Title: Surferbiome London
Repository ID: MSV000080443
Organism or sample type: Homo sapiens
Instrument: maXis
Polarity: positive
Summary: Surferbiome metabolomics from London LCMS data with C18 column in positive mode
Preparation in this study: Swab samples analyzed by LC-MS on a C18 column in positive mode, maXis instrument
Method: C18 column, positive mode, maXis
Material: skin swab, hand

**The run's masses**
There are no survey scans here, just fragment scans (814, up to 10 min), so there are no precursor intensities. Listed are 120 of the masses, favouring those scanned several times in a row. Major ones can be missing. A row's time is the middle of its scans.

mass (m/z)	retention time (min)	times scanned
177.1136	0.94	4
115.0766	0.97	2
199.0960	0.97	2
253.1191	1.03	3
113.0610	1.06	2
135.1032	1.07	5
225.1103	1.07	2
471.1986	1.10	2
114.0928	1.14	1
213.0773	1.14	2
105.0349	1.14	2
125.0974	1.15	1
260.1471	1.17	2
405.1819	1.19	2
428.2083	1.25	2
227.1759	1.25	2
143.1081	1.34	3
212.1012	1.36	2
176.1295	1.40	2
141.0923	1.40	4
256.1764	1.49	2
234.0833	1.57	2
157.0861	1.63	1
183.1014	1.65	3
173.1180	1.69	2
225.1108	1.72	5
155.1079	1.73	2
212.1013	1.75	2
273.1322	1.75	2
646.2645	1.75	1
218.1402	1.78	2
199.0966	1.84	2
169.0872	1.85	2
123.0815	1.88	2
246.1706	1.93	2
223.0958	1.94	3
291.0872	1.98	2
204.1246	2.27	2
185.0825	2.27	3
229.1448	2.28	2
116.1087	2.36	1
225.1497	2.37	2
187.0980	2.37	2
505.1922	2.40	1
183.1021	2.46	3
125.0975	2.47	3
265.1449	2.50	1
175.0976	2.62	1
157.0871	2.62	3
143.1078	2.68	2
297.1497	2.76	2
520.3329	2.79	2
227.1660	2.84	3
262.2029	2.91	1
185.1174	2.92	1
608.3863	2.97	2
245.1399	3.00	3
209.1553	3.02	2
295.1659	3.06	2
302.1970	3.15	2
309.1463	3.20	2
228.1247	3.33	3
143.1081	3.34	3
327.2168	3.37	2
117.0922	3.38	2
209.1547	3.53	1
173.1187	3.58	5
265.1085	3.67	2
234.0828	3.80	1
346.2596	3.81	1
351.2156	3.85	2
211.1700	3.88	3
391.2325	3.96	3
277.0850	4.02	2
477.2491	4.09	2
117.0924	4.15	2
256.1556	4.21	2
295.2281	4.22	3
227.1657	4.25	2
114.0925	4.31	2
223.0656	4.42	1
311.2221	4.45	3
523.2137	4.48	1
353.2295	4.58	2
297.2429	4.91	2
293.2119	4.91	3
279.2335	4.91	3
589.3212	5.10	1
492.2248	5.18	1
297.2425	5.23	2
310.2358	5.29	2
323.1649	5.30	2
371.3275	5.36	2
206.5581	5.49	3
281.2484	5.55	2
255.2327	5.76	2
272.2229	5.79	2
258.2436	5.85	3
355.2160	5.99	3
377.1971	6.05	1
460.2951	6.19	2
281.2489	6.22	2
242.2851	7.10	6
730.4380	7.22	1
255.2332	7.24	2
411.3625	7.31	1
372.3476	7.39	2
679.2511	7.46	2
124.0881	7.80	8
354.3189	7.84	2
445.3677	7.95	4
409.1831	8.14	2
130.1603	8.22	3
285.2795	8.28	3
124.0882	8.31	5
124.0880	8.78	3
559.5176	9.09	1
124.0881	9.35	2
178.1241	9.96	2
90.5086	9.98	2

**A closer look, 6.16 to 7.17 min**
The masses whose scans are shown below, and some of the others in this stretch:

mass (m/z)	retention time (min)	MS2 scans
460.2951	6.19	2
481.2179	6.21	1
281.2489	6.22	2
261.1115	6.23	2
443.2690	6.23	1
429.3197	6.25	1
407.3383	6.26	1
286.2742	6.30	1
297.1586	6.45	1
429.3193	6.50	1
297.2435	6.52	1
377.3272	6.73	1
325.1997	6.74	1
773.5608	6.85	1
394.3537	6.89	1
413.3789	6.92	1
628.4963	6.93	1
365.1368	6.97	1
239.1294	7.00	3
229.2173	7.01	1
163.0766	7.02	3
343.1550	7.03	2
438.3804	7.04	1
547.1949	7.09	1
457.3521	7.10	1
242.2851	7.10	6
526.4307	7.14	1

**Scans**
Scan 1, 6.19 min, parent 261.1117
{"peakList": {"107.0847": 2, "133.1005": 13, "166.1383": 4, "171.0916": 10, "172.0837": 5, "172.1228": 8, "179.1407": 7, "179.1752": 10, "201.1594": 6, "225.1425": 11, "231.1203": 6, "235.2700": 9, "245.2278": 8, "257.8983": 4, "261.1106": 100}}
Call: Fragments with one fitting formula: 133.1005 C10H13+, 107.0847 C8H11+. No formula scored well. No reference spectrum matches.

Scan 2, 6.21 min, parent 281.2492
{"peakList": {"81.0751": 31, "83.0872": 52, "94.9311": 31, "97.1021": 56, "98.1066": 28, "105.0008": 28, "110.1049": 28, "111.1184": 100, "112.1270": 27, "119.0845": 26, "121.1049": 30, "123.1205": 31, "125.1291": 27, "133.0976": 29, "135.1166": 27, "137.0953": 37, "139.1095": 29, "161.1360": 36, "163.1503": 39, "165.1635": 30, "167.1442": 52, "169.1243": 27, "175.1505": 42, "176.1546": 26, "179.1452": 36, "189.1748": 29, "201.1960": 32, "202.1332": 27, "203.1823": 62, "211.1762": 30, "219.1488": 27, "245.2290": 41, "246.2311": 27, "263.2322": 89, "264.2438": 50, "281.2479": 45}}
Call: Tentative composition C18H33O2+. Much of the strong signal is not assigned to this ion.

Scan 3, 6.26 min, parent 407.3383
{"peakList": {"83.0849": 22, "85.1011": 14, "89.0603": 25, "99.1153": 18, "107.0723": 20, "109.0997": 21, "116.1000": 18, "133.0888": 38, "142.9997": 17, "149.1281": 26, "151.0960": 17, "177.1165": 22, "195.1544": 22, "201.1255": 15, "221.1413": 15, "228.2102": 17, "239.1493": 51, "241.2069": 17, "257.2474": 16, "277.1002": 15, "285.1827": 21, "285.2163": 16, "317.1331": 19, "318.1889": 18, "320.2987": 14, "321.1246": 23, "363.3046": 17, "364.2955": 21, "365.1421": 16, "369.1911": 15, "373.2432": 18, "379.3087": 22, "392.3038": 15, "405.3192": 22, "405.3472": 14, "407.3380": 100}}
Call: Fragments with one fitting formula: 89.0603 C4H9O2+, 85.1011 C6H13+, 83.0849 C6H11+. Often a marker: 89.0603 (polyethylene glycol unit); isomers are possible. No formula scored well. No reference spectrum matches.

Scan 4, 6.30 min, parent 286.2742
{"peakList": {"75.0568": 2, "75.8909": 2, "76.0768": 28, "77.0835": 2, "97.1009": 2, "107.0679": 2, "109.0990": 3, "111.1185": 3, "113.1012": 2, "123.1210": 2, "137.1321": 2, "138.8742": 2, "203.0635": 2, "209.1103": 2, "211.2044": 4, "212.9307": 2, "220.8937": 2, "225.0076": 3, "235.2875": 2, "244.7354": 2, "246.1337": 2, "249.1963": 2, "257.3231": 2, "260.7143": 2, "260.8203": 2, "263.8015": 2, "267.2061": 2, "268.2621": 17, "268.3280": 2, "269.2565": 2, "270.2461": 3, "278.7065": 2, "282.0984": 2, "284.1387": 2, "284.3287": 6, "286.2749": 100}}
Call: Likely formula C17H35NO2 ([M+H]+, ion C17H36NO2+).

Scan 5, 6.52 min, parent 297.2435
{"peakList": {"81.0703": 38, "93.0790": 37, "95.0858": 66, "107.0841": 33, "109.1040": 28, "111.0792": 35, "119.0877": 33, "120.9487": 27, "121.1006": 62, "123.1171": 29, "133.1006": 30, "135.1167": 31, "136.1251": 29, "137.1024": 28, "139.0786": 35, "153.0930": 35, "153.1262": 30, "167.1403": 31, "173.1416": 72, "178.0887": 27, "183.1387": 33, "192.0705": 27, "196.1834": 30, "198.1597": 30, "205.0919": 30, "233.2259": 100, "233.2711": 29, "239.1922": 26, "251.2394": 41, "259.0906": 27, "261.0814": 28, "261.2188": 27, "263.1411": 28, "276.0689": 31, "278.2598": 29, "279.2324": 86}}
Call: The ion is C18H33O3+.

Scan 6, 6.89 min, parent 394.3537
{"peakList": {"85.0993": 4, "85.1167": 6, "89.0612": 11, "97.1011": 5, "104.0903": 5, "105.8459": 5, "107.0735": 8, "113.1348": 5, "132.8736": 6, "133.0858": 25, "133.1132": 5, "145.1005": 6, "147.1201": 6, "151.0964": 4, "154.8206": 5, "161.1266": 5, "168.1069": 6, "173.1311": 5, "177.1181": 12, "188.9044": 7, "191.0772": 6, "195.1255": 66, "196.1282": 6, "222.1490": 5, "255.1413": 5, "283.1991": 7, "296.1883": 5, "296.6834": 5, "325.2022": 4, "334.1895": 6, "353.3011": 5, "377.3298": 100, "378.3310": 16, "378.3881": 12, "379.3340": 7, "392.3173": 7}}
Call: Fragments with one fitting formula: 145.1005 C11H13+, 133.0858 C6H13O3+. Often a marker: 133.0858 (polyethylene glycol unit); isomers are possible. No formula scored well. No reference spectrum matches.

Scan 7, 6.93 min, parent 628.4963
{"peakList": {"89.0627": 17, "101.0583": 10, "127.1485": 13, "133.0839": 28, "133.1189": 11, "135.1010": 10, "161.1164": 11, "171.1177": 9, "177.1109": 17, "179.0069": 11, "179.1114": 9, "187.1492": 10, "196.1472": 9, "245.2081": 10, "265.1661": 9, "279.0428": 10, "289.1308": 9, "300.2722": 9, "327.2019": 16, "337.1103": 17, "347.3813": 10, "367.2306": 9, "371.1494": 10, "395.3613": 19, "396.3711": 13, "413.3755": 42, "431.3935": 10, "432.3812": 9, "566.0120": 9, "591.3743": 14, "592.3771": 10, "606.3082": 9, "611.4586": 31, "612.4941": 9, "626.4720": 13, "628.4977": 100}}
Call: Fragments with one fitting formula: 135.1010 C6H15O3+, 127.1485 C9H19+. No formula scored well. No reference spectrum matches.

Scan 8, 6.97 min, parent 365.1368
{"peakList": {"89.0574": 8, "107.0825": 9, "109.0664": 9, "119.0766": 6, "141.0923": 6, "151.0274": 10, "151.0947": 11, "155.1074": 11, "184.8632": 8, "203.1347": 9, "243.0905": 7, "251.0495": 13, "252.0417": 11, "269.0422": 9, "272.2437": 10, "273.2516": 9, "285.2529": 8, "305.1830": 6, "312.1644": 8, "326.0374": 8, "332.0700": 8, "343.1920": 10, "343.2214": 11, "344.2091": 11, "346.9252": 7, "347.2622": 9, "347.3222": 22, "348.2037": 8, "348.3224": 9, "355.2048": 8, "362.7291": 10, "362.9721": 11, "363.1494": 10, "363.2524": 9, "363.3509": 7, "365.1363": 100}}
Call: The ion is C20H22NaO5+. Another ion of the same compound would help confirm this.

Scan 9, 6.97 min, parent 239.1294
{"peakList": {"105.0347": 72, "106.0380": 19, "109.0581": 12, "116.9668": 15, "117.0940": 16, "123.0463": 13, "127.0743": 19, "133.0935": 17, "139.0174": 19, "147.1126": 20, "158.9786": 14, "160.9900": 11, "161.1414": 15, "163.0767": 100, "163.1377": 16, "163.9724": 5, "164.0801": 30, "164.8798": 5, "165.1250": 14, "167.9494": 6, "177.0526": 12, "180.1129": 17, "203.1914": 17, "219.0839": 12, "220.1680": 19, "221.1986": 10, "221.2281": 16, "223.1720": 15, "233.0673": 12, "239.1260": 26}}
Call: Tentative composition C13H19O4+. This scan alone may not settle the call. Much of the strong signal is not assigned to this ion.

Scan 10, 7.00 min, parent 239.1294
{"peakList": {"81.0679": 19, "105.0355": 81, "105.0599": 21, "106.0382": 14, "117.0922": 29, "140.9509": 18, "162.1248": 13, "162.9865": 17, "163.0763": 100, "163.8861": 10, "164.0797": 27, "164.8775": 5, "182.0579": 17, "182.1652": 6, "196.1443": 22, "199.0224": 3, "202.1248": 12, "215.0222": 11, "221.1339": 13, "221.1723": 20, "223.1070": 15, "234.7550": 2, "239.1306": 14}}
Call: Tentative composition C13H19O4+. This scan alone may not settle the call. Much of the strong signal is not assigned to this ion.

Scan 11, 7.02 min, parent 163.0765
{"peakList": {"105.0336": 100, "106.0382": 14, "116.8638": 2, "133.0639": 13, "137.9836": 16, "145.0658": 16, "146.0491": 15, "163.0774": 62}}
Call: Precursor loses H2O to 145.0658. Tentative formulas, best first: C10H11O2+, score 0.66. If C10H11O2+: fragments: 133.0639 C9H9O+, 105.0336 C7H5O+. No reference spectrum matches.

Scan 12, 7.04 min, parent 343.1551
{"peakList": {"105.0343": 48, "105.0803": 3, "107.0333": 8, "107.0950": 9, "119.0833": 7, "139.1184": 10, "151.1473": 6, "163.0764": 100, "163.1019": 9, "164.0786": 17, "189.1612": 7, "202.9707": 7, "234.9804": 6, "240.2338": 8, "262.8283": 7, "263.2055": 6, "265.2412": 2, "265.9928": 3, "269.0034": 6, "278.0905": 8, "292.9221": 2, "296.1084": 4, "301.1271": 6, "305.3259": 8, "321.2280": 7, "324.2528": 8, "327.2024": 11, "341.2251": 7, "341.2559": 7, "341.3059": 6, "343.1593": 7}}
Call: The ion is C20H23O5+.

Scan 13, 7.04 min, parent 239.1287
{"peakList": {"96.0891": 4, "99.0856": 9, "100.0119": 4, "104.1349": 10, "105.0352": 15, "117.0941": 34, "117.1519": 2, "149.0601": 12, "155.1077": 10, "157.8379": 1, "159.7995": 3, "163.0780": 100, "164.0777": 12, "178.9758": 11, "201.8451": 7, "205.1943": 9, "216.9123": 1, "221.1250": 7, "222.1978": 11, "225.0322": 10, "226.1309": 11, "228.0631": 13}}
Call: The ion is C13H19O4+. This scan alone may not settle the call. Much of the strong signal is not assigned to this ion.

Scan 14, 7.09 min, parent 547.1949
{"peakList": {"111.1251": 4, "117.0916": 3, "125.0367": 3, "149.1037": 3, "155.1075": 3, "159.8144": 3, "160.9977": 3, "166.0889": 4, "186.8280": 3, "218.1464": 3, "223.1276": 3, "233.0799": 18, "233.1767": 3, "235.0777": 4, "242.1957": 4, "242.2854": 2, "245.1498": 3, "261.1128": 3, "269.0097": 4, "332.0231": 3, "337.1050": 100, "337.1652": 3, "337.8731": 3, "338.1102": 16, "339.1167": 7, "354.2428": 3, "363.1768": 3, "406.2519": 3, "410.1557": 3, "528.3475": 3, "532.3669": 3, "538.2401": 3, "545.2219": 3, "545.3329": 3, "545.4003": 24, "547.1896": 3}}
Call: Tentative composition C29H32NaO9+.
Assigned peaks:
- 547.1896 precursor
- 233.0799 C13H13O4+

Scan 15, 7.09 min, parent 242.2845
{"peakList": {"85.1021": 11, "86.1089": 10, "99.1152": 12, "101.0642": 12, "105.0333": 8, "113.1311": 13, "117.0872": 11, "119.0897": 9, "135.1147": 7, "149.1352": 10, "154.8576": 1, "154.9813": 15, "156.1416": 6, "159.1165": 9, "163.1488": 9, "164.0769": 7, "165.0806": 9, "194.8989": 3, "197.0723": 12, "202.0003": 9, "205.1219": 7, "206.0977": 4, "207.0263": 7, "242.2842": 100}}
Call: Tentative composition C16H36N+.

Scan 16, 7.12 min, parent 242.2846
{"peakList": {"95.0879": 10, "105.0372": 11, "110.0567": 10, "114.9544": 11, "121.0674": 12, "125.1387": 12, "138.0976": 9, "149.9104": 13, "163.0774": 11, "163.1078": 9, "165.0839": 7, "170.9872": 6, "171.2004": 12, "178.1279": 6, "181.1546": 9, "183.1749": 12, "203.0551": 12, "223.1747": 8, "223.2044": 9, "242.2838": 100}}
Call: Tentative composition C16H36N+. Much of the strong signal is not assigned to this ion.

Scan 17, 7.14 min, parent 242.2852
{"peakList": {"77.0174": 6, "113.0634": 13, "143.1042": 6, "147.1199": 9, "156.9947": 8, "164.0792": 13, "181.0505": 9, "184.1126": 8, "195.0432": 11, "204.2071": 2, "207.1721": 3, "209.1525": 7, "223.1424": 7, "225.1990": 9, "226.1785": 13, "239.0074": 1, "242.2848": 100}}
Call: Tentative composition C16H36N+. This scan alone may not settle the call.

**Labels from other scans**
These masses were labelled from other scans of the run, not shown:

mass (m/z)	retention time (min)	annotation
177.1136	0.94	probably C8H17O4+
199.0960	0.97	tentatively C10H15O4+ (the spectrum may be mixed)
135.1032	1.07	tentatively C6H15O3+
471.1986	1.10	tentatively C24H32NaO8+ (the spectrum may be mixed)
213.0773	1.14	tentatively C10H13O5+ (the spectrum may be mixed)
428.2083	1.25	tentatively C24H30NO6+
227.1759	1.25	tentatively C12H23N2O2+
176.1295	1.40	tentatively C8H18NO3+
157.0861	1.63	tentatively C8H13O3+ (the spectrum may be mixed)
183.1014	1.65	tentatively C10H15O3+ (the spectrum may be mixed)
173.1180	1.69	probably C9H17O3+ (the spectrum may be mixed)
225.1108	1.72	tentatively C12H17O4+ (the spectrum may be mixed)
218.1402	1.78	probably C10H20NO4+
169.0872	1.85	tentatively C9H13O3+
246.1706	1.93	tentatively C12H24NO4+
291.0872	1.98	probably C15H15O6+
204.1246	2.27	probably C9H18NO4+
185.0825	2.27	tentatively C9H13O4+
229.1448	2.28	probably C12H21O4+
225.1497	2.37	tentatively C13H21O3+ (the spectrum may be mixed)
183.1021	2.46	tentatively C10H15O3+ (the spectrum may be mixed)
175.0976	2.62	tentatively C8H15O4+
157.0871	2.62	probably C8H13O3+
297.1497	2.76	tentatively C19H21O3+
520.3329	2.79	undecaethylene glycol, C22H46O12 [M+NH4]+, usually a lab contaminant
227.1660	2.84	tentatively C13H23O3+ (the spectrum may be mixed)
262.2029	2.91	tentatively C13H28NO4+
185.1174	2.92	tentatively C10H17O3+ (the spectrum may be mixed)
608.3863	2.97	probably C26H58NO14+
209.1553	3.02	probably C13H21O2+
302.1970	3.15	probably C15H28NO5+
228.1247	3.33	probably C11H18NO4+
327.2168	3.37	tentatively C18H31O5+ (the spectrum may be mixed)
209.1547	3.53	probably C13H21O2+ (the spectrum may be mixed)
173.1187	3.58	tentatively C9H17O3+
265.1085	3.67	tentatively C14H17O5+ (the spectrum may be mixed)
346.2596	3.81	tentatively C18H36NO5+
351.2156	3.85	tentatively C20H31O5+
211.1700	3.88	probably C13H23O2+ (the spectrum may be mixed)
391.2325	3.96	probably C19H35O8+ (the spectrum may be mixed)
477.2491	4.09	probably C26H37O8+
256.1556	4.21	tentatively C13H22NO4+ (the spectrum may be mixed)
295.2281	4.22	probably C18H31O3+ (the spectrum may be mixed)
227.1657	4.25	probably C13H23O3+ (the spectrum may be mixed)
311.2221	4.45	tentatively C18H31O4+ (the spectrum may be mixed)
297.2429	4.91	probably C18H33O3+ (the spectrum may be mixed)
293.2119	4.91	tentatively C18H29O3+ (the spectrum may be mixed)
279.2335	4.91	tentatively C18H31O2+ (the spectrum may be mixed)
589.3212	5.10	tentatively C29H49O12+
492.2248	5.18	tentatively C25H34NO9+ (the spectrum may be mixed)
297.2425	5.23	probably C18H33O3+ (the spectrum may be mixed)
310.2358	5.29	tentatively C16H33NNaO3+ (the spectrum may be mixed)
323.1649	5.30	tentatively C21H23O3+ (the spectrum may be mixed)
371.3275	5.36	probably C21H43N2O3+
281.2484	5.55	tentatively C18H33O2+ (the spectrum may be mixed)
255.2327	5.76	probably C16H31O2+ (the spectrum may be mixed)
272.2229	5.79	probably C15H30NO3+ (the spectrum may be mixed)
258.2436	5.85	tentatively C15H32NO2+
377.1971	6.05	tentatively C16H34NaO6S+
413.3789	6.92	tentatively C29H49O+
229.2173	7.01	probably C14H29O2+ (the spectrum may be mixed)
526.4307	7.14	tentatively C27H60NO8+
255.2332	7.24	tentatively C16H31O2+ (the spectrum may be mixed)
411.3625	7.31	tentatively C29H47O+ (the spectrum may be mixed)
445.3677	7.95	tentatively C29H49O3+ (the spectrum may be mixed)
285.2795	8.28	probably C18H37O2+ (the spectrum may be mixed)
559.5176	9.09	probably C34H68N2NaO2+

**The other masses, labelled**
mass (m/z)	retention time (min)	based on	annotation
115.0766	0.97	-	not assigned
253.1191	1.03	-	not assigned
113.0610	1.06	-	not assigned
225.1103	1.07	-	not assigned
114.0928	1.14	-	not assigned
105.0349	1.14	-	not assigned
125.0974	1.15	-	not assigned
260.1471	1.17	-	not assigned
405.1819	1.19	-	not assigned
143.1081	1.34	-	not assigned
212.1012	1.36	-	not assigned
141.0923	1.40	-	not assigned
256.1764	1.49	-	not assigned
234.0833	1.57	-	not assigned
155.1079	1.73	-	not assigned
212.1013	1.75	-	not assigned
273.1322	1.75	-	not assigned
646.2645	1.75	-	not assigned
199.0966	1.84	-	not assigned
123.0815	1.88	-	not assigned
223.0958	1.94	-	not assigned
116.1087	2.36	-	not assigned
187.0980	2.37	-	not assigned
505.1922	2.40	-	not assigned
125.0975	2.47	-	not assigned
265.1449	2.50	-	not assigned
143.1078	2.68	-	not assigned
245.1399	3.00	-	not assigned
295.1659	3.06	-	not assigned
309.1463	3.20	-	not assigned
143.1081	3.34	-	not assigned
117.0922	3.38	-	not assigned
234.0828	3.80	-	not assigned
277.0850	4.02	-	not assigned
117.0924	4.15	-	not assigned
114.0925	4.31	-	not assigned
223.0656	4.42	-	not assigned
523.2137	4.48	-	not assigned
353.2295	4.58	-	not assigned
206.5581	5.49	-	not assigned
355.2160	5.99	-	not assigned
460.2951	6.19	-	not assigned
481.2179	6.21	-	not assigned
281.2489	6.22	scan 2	tentatively C18H33O2+ (the spectrum may be mixed)
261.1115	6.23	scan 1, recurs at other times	not assigned (perhaps background, or a peak's tail)
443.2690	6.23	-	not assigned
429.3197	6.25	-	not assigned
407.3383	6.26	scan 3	not assigned
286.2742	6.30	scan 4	probably C17H35NO2 [M+H]+
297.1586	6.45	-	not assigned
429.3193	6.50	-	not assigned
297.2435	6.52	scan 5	probably C18H33O3+
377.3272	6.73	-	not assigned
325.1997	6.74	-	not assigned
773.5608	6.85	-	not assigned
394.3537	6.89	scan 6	not assigned
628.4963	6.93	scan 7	not assigned
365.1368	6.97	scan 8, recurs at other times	probably C20H22NaO5+ (perhaps background, or a peak's tail)
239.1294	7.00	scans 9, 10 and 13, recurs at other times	tentatively C13H19O4+ (the spectrum may be mixed) (perhaps background, or a peak's tail)
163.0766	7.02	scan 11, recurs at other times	not assigned (perhaps background, or a peak's tail)
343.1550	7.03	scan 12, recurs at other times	probably C20H23O5+ (perhaps background, or a peak's tail)
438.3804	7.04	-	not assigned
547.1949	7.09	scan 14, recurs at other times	tentatively C29H32NaO9+ (perhaps background, or a peak's tail)
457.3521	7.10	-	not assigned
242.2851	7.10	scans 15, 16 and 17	tentatively C16H36N+
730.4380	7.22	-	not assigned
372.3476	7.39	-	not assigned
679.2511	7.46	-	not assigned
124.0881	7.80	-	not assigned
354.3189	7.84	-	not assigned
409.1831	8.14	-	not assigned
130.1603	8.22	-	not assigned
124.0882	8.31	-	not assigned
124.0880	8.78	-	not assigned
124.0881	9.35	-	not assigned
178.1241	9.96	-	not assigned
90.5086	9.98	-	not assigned